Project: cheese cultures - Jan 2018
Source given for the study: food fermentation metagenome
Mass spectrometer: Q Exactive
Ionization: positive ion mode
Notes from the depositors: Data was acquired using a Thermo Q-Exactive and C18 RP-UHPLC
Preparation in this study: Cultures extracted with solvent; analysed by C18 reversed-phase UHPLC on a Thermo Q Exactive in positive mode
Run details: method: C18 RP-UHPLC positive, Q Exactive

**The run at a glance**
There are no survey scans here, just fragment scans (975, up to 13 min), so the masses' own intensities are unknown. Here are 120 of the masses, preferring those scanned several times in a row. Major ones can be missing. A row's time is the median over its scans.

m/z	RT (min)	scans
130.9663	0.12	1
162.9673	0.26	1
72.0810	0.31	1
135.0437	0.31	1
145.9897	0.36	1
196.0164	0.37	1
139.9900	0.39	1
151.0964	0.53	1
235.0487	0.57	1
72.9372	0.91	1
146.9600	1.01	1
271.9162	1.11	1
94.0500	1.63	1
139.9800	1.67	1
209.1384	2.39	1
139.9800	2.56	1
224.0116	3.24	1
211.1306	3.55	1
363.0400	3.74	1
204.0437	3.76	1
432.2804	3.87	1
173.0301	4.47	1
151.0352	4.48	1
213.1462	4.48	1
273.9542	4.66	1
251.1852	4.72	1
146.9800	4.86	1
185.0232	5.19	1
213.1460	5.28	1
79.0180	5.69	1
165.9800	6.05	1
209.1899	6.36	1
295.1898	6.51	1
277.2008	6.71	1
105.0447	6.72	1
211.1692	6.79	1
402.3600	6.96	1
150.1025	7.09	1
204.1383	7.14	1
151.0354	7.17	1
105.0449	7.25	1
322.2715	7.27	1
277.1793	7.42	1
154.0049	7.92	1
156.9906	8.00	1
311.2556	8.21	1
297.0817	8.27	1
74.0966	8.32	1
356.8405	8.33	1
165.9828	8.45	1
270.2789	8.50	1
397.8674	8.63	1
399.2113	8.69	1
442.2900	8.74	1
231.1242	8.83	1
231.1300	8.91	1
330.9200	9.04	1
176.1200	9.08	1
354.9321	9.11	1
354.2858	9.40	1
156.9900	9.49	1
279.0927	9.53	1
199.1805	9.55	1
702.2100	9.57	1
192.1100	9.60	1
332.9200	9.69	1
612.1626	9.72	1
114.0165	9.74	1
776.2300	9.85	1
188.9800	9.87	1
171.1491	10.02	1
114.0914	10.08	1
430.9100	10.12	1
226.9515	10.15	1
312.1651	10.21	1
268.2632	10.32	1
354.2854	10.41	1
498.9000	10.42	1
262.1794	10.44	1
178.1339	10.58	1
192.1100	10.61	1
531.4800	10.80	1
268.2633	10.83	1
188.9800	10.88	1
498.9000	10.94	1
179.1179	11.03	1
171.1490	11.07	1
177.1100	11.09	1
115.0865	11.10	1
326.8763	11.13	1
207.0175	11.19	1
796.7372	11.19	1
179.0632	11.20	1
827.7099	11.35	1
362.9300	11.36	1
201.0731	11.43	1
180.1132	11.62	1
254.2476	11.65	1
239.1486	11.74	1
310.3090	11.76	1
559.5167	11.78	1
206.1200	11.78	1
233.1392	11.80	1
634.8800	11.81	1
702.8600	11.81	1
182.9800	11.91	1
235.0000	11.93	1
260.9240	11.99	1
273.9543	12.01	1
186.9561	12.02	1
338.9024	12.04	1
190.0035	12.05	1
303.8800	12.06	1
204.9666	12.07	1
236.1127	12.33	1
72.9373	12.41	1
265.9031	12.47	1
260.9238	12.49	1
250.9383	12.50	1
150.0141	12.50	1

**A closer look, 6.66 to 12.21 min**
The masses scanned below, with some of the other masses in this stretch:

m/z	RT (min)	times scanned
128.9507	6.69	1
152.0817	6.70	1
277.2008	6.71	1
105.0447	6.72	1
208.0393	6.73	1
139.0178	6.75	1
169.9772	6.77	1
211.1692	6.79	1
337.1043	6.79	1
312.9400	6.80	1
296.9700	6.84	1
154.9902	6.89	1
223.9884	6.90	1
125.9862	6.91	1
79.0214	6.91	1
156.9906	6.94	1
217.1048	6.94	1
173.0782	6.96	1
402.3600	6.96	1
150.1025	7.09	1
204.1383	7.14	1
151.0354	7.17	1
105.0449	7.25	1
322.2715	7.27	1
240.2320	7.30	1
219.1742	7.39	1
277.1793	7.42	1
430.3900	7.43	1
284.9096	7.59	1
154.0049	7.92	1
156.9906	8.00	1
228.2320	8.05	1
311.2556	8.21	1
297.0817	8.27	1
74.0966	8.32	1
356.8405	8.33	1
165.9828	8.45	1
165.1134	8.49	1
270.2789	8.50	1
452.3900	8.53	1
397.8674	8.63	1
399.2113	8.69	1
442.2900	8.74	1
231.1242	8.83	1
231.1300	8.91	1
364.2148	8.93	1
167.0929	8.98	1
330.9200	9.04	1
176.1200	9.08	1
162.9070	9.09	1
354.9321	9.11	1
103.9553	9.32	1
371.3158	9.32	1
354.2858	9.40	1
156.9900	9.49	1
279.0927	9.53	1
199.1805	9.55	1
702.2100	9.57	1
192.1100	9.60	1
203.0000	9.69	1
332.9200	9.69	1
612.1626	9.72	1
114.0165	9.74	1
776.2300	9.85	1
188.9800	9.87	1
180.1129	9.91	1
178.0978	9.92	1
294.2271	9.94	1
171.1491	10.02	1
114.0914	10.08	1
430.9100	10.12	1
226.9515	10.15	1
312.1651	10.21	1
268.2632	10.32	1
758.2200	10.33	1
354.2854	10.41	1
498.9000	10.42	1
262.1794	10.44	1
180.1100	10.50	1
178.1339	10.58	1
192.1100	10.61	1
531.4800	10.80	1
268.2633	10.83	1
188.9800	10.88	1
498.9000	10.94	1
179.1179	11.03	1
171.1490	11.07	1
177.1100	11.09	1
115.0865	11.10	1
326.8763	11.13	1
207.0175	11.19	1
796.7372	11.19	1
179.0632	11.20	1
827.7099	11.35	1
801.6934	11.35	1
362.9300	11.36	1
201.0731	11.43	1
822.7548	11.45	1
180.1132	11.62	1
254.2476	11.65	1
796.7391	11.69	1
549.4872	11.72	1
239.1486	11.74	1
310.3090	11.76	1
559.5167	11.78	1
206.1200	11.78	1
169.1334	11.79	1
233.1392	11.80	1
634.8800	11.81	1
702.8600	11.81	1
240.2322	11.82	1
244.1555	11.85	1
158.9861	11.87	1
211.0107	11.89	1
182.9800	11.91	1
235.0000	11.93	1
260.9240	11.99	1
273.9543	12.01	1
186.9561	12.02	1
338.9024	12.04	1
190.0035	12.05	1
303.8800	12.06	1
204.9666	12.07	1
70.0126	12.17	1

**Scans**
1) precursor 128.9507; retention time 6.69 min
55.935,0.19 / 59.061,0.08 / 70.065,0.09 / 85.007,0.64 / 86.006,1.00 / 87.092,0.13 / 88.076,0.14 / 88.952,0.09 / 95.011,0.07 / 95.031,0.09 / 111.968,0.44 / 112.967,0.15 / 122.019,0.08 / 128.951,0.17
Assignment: No confident match or formula.

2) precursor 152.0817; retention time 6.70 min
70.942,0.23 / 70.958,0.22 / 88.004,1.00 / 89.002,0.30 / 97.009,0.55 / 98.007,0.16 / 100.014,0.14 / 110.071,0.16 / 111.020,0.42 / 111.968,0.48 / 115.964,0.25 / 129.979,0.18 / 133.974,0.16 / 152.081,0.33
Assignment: Tentative composition C7H10N3O+. Some main peaks are unassigned, so the spectrum may be mixed.

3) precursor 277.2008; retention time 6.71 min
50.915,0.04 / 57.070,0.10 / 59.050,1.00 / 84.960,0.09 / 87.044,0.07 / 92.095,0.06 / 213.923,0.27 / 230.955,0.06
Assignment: Tentative composition C14H29O5+. Confidence 0.66.
Fragment ions: 87.044: C4H7O2+ | 59.050: C3H7O+ | 57.070: C4H9+

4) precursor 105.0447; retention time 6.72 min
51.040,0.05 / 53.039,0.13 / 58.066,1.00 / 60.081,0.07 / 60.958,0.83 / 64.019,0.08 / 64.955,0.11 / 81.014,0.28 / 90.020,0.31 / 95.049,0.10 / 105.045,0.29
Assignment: No confident match or formula.

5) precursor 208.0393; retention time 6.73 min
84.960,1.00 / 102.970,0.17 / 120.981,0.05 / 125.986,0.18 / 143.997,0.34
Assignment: Reads as calcium adduct ion (CaC7H10N3O2+). Confidence 0.80.

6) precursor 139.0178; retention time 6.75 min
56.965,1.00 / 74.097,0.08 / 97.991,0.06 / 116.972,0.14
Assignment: Likely inorganic or metal-containing ion. Confidence 0.80.

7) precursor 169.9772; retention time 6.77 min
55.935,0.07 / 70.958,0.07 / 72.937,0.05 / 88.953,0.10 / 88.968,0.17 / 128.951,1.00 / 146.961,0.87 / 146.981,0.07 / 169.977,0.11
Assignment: Likely inorganic or metal-containing ion. Confidence 0.80.

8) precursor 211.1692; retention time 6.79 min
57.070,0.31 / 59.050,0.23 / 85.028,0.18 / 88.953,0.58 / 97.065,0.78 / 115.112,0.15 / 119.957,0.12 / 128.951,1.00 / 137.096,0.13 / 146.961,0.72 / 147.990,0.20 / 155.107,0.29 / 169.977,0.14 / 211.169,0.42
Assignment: Likely formula C13H22O2 ([M+H]+, ion C13H23O2+). Some main peaks are unassigned, so the spectrum may be mixed.

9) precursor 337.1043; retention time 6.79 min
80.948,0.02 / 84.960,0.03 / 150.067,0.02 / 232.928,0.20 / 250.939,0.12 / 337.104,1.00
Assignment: Tentative composition C18H18NaO5+. This scan alone may not settle the call.

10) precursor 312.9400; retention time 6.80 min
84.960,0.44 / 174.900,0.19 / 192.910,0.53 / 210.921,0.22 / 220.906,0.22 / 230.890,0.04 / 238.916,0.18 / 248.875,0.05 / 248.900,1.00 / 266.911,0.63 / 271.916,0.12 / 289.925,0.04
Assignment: Likely inorganic or metal-containing ion. Confidence 0.80.

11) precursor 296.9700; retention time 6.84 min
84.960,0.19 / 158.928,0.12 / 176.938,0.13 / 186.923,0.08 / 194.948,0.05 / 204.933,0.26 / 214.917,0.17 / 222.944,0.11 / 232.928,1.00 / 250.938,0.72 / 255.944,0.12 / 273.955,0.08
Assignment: Likely inorganic or metal-containing ion. Confidence 0.80.

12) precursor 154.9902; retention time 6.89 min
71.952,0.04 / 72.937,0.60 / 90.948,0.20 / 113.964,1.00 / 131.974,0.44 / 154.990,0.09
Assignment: Likely inorganic or metal-containing ion. Confidence 0.80.

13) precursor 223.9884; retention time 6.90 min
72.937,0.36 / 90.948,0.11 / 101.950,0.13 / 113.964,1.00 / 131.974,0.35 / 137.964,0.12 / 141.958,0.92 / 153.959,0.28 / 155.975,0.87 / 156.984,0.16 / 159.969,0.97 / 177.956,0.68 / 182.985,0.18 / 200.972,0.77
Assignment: Likely inorganic or metal-containing ion. Confidence 0.80.

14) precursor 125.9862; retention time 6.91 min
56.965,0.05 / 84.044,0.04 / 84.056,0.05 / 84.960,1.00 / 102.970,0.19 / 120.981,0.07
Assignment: Reads as calcium adduct ion (CaC3H4NO2+). Confidence 0.65.

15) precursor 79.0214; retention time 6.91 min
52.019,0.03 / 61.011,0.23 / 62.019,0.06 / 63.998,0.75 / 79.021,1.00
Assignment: Tentative composition C2H7OS+. Confidence 0.90.
Fragment ions: 79.021: C2H7OS+ precursor | 61.011: C2H5S+ loss of H2O
Possible structures for C2H6OS [M+H]+ (probability): Dimethyl sulfoxide, C[S+](C)[O-] 0.41 | 2-Mercaptoethanol, OCCS 0.04 | something else 0.55

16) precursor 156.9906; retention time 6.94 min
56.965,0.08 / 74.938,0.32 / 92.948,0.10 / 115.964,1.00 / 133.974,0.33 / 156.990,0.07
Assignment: Likely inorganic or metal-containing ion. Confidence 0.80.

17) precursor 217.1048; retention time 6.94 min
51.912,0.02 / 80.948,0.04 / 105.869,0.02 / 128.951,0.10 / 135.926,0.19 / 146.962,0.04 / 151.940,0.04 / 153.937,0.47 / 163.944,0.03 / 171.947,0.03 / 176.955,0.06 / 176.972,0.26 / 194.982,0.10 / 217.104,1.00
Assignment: Likely inorganic or metal-containing ion. Confidence 0.80.

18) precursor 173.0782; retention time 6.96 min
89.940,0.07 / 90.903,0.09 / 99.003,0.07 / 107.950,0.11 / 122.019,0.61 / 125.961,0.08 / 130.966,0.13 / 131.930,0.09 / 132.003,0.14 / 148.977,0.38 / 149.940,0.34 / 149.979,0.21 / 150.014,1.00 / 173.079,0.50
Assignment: Tentative composition C6H14NaO4+. The call may need more than this one scan. Some main peaks are unassigned, so the spectrum may be mixed.

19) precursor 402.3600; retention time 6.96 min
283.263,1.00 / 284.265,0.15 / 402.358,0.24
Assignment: [M]+ of C23H48NO4; a weak lead is 2-hexadecanoyloxyethyl-bis(2-hydroxyethyl)-methylazanium, CCCCCCCCCCCCCCCC(=O)OCC[N+](C)(CCO)CCO or something close to it. This scan alone may not settle the call. Confidence 0.62.
Fragment ions: 402.358: C23H48NO4+ precursor | 283.263: C18H35O2+

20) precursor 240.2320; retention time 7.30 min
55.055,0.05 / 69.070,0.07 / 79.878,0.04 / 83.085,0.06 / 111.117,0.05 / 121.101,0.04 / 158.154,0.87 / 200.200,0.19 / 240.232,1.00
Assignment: Composition C15H30NO+; not identified further. Confidence 1.00.
Fragment ions: 240.232: C15H30NO+ precursor | 200.200: C12H26NO+ loss of C3H4 | 158.154: C9H20NO+ loss of C6H10 | 121.101: C9H13+ | 111.117: C8H15+ | 83.085: C6H11+ | 69.070: C5H9+ | 55.055: C4H7+

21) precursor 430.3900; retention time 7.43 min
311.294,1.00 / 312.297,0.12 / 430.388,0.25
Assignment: Tentative composition C25H52NO4+. Confidence 0.87.
Fragment ions: 430.388: C25H52NO4+ precursor | 311.294: C20H39O2+
Possible structures for C25H52NO4 [M]+ (probability): bis(2-hydroxyethyl)-methyl-(2-octadecanoyloxyethyl)azanium, CCCCCCCCCCCCCCCCCC(=O)OCC[N+](C)(CCO)CCO 0.45 | something else 0.55

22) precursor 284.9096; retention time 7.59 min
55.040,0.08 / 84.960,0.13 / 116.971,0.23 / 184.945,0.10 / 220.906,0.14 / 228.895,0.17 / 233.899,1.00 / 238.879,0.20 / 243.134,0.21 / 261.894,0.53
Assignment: Likely inorganic or metal-containing ion. Confidence 0.80.

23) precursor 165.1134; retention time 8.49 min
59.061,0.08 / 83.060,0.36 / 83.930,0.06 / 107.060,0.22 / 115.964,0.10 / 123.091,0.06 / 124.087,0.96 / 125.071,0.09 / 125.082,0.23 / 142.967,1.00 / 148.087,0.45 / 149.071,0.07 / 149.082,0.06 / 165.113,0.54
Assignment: Composition C8H13N4+; not identified further. Confidence 0.91.
Fragment ions: 165.113: C8H13N4+ precursor | 149.082: C7H9N4+ loss of CH4 | 148.087: C8H10N3+ loss of NH3 | 125.082: C5H9N4+ loss of C3H4 | 124.087: C6H10N3+ loss of C2H3N | 123.091: C7H11N2+ loss of CH2N2 | 107.060: C6H7N2+ loss of C2H6N2 | 83.060: C4H7N2+ loss of C4H6N2 | 59.061: C2H7N2+

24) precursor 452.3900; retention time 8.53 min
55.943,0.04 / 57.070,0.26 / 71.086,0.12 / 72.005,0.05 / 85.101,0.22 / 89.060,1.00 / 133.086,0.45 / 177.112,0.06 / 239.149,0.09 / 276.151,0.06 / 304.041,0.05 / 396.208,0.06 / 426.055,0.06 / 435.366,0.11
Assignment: Unknown.

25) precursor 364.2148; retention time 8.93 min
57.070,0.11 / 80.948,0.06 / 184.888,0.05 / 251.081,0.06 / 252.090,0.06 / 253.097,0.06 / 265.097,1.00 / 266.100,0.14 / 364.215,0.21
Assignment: Ranked ion formulas (unconfirmed): C17H34NO5S+ 0.32.

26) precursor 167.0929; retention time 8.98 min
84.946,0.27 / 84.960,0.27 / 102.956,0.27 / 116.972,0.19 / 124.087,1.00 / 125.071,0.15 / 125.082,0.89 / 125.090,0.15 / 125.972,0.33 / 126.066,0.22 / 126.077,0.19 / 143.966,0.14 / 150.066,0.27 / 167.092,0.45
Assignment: Likely formula C7H10N4O ([M+H]+, ion C7H11N4O+). Confidence 0.93. Likely class: Organonitrogen compounds.
Fragment ions: 167.092: C7H11N4O+ precursor | 150.066: C7H8N3O+ loss of NH3 | 126.066: C5H8N3O+ loss of C2H3N | 125.082: C5H9N4+ loss of C2H2O | 125.071: C6H9N2O+ loss of CH2N2 | 124.087: C6H10N3+ loss of HNCO
Possible structures for C7H10N4O [M+H]+ (probability): N-(2-amino-6-methylpyrimidin-4-yl)acetamide, CC(=O)Nc1cc(C)nc(N)n1 0.16 | CC(=O)Nc1nc(C)nc(C)n1 (in silico) 0.04 | something else 0.80

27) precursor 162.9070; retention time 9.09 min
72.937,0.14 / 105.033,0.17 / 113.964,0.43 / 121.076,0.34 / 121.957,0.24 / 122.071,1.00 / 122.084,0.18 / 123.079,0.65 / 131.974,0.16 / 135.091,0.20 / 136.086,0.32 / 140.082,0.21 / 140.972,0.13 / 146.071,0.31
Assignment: Unknown.

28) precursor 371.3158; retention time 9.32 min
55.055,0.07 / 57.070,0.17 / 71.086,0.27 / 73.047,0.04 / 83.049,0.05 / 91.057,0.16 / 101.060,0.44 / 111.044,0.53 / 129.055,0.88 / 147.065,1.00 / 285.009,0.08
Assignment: Di(2-ethylhexyl) adipate, C22H42O4, [M+H]+, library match (level 2). SMILES C(C)C(CCCC)COC(=O)CCCCC(=O)OCC(CC)CCCC No standard was run, so an isomer is possible.
Fragment ions: 147.065: C6H11O4+ | 129.055: C6H9O3+ | 111.044: C6H7O2+ | 101.060: C5H9O2+ | 71.086: C5H11+ | 57.070: C4H9+ (piece *CCCC) | 55.055: C4H7+

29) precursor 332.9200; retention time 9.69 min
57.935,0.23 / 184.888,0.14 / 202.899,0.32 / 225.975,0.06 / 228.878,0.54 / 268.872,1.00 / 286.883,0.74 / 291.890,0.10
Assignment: Likely inorganic or metal-containing ion. Confidence 0.80.

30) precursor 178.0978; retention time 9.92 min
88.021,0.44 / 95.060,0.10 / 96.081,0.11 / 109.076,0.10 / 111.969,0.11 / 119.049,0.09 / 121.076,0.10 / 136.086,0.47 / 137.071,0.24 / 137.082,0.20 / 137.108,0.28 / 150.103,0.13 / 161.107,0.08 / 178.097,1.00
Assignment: Composition C9H12N3O+; not identified further. Confidence 0.95.
Fragment ions: 178.097: C9H12N3O+ precursor | 150.103: C8H12N3+ loss of CO | 137.071: C7H9N2O+ loss of C2H3N | 136.086: C7H10N3+ loss of C2H2O | 121.076: C7H9N2+ loss of C2H3NO | 119.049: C8H7O+ loss of CH5N3 | 109.076: C6H9N2+ loss of C3H3NO | 96.081: C6H10N+ loss of C3H2N2O | 95.060: C5H7N2+ loss of C4H5NO

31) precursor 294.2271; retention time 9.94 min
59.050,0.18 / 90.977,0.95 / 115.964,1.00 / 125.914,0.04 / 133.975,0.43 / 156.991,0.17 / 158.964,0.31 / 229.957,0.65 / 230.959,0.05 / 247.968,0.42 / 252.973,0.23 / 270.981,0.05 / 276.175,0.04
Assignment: Likely inorganic or metal-containing ion. Confidence 0.80.

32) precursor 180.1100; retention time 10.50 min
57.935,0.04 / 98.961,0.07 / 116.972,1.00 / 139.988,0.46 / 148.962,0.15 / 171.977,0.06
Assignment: Likely inorganic or metal-containing ion. Confidence 0.80.

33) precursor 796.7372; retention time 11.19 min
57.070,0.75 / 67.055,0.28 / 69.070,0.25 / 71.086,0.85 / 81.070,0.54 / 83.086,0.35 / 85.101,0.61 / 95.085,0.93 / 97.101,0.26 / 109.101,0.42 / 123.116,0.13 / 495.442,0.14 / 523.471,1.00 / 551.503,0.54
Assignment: Level 3: TG 46:0 | C49H94O6 | [M+NH4]+. Sum composition; the individual chains are not resolved.
Fragment ions: 551.503: C35H67O4+ | 523.471: C33H63O4+ | 495.442: C31H59O4+ | 123.116: C9H15+ | 109.101: C8H13+ | 97.101: C7H13+ | 95.085: C7H11+ | 85.101: C6H13+ | 83.086: C6H11+ | 81.070: C6H9+ | 71.086: C5H11+ | 69.070: C5H9+ | 67.055: C5H7+ | 57.070: C4H9+

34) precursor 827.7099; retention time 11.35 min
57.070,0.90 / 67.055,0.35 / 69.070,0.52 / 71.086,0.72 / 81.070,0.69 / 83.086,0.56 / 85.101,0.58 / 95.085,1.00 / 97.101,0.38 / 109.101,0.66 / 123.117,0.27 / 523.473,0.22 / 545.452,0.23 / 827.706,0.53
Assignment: Likely formula C51H96O6 ([M+Na]+, ion C51H96NaO6+). Confidence 0.92. Likely class: Glycerolipids.
Fragment ions: 827.706: C51H96NaO6+ precursor | 545.452: C33H62NaO4+ | 523.473: C33H63O4+ | 123.117: C9H15+ | 109.101: C8H13+ | 97.101: C7H13+ | 95.085: C7H11+ | 85.101: C6H13+ | 83.086: C6H11+ | 81.070: C6H9+ | 71.086: C5H11+ | 69.070: C5H9+ | 67.055: C5H7+ | 57.070: C4H9+

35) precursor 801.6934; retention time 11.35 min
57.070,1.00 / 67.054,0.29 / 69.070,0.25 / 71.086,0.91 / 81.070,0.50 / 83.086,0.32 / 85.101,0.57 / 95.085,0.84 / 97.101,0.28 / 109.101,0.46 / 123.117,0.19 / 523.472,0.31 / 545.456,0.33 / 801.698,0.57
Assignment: Tentative composition C49H94NaO6+.
Fragment ions: 801.698: C49H94NaO6+ precursor | 545.456: C33H62NaO4+ | 123.117: C9H15+ | 109.101: C8H13+ | 97.101: C7H13+ | 95.085: C7H11+ | 85.101: C6H13+ | 83.086: C6H11+ | 81.070: C6H9+ | 71.086: C5H11+ | 69.070: C5H9+ | 67.054: C5H7+ | 57.070: C4H9+

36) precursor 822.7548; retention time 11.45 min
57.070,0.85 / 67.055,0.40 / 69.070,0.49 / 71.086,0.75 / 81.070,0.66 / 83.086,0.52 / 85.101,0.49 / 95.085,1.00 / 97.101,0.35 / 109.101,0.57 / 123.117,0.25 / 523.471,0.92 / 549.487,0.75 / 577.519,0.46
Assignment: Level 3: TG 48:1 | C51H96O6 | [M+NH4]+. Sum composition; the individual chains are not resolved.
Fragment ions: 577.519: C37H69O4+ | 549.487: C35H65O4+ | 523.471: C33H63O4+ | 123.117: C9H15+ | 109.101: C8H13+ | 97.101: C7H13+ | 95.085: C7H11+ | 85.101: C6H13+ | 83.086: C6H11+ | 81.070: C6H9+ | 71.086: C5H11+ | 69.070: C5H9+ | 67.055: C5H7+ | 57.070: C4H9+

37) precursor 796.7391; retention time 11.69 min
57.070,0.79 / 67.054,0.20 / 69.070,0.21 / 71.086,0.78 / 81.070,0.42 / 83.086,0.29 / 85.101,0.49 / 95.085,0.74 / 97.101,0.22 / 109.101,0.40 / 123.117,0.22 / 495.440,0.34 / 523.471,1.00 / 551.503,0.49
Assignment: [M+NH4]+ of TG 46:0, C49H94O6 (rule-based lipid annotation).
Fragment ions: 551.503: C35H67O4+ | 523.471: C33H63O4+ | 495.440: C31H59O4+ | 123.117: C9H15+ | 109.101: C8H13+ | 97.101: C7H13+ | 95.085: C7H11+ | 85.101: C6H13+ | 83.086: C6H11+ | 81.070: C6H9+ | 71.086: C5H11+ | 69.070: C5H9+ | 67.054: C5H7+ | 57.070: C4H9+

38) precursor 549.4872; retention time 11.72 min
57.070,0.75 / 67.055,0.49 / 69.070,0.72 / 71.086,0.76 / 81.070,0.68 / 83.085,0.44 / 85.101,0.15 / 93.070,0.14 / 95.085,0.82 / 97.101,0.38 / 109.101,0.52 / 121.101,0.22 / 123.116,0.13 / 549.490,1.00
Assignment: Likely formula C35H66O5 ([M+H-H2O]+, ion C35H65O4+). Confidence 0.95.
Fragment ions: 549.490: C35H65O4+ precursor | 123.116: C9H15+ | 121.101: C9H13+ | 109.101: C8H13+ | 97.101: C7H13+ | 95.085: C7H11+ | 93.070: C7H9+ | 85.101: C6H13+ | 83.085: C6H11+ | 81.070: C6H9+ | 71.086: C5H11+ | 69.070: C5H9+ | 67.055: C5H7+ | 57.070: C4H9+

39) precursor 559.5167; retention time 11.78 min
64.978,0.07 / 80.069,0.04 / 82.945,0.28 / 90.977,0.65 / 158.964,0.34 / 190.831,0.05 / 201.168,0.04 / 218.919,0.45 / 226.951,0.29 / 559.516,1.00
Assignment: Likely inorganic or metal-containing ion. Confidence 0.80.

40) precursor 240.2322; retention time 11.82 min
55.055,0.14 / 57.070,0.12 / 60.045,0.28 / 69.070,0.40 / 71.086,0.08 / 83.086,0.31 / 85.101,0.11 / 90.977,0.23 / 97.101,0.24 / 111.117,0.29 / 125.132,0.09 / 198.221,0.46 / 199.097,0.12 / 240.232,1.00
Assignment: Composition C15H30NO+; not identified further. Confidence 1.00.
Fragment ions: 240.232: C15H30NO+ precursor | 198.221: C13H28N+ loss of C2H2O | 125.132: C9H17+ | 111.117: C8H15+ | 97.101: C7H13+ | 85.101: C6H13+ | 83.086: C6H11+ | 71.086: C5H11+ | 69.070: C5H9+ | 60.045: C2H6NO+ | 57.070: C4H9+ | 55.055: C4H7+

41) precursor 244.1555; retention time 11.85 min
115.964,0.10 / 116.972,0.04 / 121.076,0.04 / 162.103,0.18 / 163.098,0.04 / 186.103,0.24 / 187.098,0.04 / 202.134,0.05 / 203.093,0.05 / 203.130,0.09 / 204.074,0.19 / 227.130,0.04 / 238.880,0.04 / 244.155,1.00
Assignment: Composition C13H18N5+; not identified further. This ion alone may not settle the call. Confidence 0.95.
Fragment ions: 244.155: C13H18N5+ precursor | 227.130: C13H15N4+ loss of NH3 | 203.130: C11H15N4+ loss of C2H3N | 202.134: C12H16N3+ loss of CH2N2 | 187.098: C10H11N4+ loss of C3H7N | 186.103: C11H12N3+ loss of C2H6N2 | 163.098: C8H11N4+ loss of C5H7N | 162.103: C9H12N3+ loss of C4H6N2 | 121.076: C7H9N2+

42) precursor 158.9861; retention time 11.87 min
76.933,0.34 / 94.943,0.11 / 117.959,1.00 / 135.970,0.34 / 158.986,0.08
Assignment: Likely inorganic or metal-containing ion. Confidence 0.80.

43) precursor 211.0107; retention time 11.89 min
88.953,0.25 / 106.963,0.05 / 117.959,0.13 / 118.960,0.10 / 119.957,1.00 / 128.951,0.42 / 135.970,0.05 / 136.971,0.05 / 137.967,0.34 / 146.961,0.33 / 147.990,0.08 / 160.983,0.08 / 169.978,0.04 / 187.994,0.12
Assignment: Likely inorganic or metal-containing ion. Confidence 0.80.

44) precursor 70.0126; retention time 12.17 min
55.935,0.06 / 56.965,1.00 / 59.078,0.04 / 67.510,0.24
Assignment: Likely inorganic or metal-containing ion. This scan alone may not settle the call. Confidence 0.71.

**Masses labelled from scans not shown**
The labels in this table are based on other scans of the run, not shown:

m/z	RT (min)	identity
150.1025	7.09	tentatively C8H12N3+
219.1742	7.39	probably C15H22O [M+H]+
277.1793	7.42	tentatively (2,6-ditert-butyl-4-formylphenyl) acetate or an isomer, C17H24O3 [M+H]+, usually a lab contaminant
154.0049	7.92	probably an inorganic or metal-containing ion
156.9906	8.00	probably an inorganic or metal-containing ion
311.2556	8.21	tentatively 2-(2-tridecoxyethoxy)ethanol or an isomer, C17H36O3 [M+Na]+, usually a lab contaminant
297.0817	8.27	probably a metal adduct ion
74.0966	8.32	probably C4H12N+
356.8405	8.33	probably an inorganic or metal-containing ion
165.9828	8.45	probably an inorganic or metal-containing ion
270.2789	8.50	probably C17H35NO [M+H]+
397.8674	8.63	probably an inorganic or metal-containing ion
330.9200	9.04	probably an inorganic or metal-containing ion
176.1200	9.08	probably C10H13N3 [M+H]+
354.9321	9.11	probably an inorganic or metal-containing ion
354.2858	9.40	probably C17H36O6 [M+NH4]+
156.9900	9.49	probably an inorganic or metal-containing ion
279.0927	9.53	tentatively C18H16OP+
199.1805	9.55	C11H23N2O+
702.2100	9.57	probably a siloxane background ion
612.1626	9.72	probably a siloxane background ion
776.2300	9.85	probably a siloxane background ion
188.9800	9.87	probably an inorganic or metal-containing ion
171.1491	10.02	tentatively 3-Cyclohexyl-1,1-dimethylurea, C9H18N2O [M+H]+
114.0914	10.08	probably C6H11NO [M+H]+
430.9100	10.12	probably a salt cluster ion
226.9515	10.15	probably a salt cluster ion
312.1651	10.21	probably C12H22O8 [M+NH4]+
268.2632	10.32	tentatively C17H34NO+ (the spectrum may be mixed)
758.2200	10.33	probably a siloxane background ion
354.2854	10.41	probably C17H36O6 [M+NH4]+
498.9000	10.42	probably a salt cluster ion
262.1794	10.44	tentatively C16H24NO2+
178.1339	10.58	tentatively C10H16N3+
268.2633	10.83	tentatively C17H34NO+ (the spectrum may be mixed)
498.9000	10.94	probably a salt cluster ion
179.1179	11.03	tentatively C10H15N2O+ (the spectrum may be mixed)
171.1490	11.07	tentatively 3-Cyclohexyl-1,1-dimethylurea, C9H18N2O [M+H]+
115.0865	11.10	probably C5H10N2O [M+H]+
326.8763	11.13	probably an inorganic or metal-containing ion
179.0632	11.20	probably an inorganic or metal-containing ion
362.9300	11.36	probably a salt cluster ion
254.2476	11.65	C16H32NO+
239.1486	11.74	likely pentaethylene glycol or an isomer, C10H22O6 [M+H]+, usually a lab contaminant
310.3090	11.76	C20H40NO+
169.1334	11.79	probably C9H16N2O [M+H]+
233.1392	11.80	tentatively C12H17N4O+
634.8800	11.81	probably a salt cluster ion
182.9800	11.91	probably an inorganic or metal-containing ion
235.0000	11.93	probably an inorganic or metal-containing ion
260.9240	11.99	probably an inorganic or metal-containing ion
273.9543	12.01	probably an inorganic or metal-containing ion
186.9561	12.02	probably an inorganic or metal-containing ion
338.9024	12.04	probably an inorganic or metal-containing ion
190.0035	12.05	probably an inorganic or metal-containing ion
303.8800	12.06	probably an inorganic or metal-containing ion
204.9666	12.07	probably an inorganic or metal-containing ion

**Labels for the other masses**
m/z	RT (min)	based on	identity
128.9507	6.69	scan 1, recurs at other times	unassigned (perhaps background, or a peak's tail)
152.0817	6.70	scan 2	tentatively C7H10N3O+ (the spectrum may be mixed)
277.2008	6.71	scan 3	tentatively C14H29O5+
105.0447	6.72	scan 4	unassigned
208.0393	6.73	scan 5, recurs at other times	probably a calcium adduct ion (perhaps background, or a peak's tail)
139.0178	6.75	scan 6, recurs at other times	probably an inorganic or metal-containing ion (perhaps background, or a peak's tail)
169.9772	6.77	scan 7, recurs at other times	probably an inorganic or metal-containing ion (perhaps background, or a peak's tail)
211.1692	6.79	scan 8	probably C13H22O2 [M+H]+ (the spectrum may be mixed)
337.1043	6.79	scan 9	tentatively C18H18NaO5+
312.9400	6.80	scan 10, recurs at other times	probably an inorganic or metal-containing ion (perhaps background, or a peak's tail)
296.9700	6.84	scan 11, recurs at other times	probably an inorganic or metal-containing ion (perhaps background, or a peak's tail)
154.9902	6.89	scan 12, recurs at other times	probably an inorganic or metal-containing ion (perhaps background, or a peak's tail)
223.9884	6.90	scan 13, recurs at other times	probably an inorganic or metal-containing ion (perhaps background, or a peak's tail)
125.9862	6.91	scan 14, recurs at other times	probably a calcium adduct ion (perhaps background, or a peak's tail)
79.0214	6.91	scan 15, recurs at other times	tentatively C2H7OS+ (perhaps background, or a peak's tail)
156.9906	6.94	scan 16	probably an inorganic or metal-containing ion
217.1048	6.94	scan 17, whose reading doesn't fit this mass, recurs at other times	unassigned (perhaps background, or a peak's tail)
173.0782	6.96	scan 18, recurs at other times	tentatively C6H14NaO4+ (the spectrum may be mixed) (perhaps background, or a peak's tail)
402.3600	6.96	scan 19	tentatively 2-hexadecanoyloxyethyl-bis(2-hydroxyethyl)-methylazanium or an isomer, C23H48NO4 [M]+, usually a lab contaminant
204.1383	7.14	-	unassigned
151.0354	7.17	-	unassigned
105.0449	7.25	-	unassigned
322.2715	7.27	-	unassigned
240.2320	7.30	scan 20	C15H30NO+
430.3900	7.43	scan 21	tentatively C25H52NO4+
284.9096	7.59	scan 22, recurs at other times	probably an inorganic or metal-containing ion (perhaps background, or a peak's tail)
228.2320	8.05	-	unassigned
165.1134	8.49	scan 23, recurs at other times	C8H13N4+ (perhaps background, or a peak's tail)
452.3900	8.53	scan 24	unassigned
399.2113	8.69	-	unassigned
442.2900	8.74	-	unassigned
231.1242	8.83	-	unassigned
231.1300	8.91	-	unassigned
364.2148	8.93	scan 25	unassigned
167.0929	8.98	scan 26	probably C7H10N4O [M+H]+
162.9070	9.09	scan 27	unassigned
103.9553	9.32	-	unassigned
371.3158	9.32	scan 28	putatively Di(2-ethylhexyl) adipate, C22H42O4 [M+H]+, usually a lab contaminant
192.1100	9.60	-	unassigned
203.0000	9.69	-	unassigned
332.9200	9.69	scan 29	probably an inorganic or metal-containing ion
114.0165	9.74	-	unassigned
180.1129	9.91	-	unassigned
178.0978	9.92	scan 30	C9H12N3O+
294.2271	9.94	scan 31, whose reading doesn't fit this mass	unassigned
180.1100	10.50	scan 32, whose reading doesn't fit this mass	unassigned
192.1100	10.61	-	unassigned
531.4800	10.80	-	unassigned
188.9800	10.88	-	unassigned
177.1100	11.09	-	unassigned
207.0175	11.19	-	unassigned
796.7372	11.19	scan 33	TG 46:0, C49H94O6 [M+NH4]+
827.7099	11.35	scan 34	probably C51H96O6 [M+Na]+
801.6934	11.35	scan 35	tentatively C49H94NaO6+
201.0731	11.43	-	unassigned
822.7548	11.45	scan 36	TG 48:1, C51H96O6 [M+NH4]+
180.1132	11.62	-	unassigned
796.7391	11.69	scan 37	TG 46:0, C49H94O6 [M+NH4]+
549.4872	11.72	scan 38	probably C35H66O5 [M+H-H2O]+
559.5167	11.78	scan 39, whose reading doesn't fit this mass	unassigned
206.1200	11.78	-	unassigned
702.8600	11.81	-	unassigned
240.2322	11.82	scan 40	C15H30NO+
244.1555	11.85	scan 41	probably C13H18N5+
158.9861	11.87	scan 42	probably an inorganic or metal-containing ion
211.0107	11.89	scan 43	probably an inorganic or metal-containing ion
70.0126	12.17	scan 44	probably an inorganic or metal-containing ion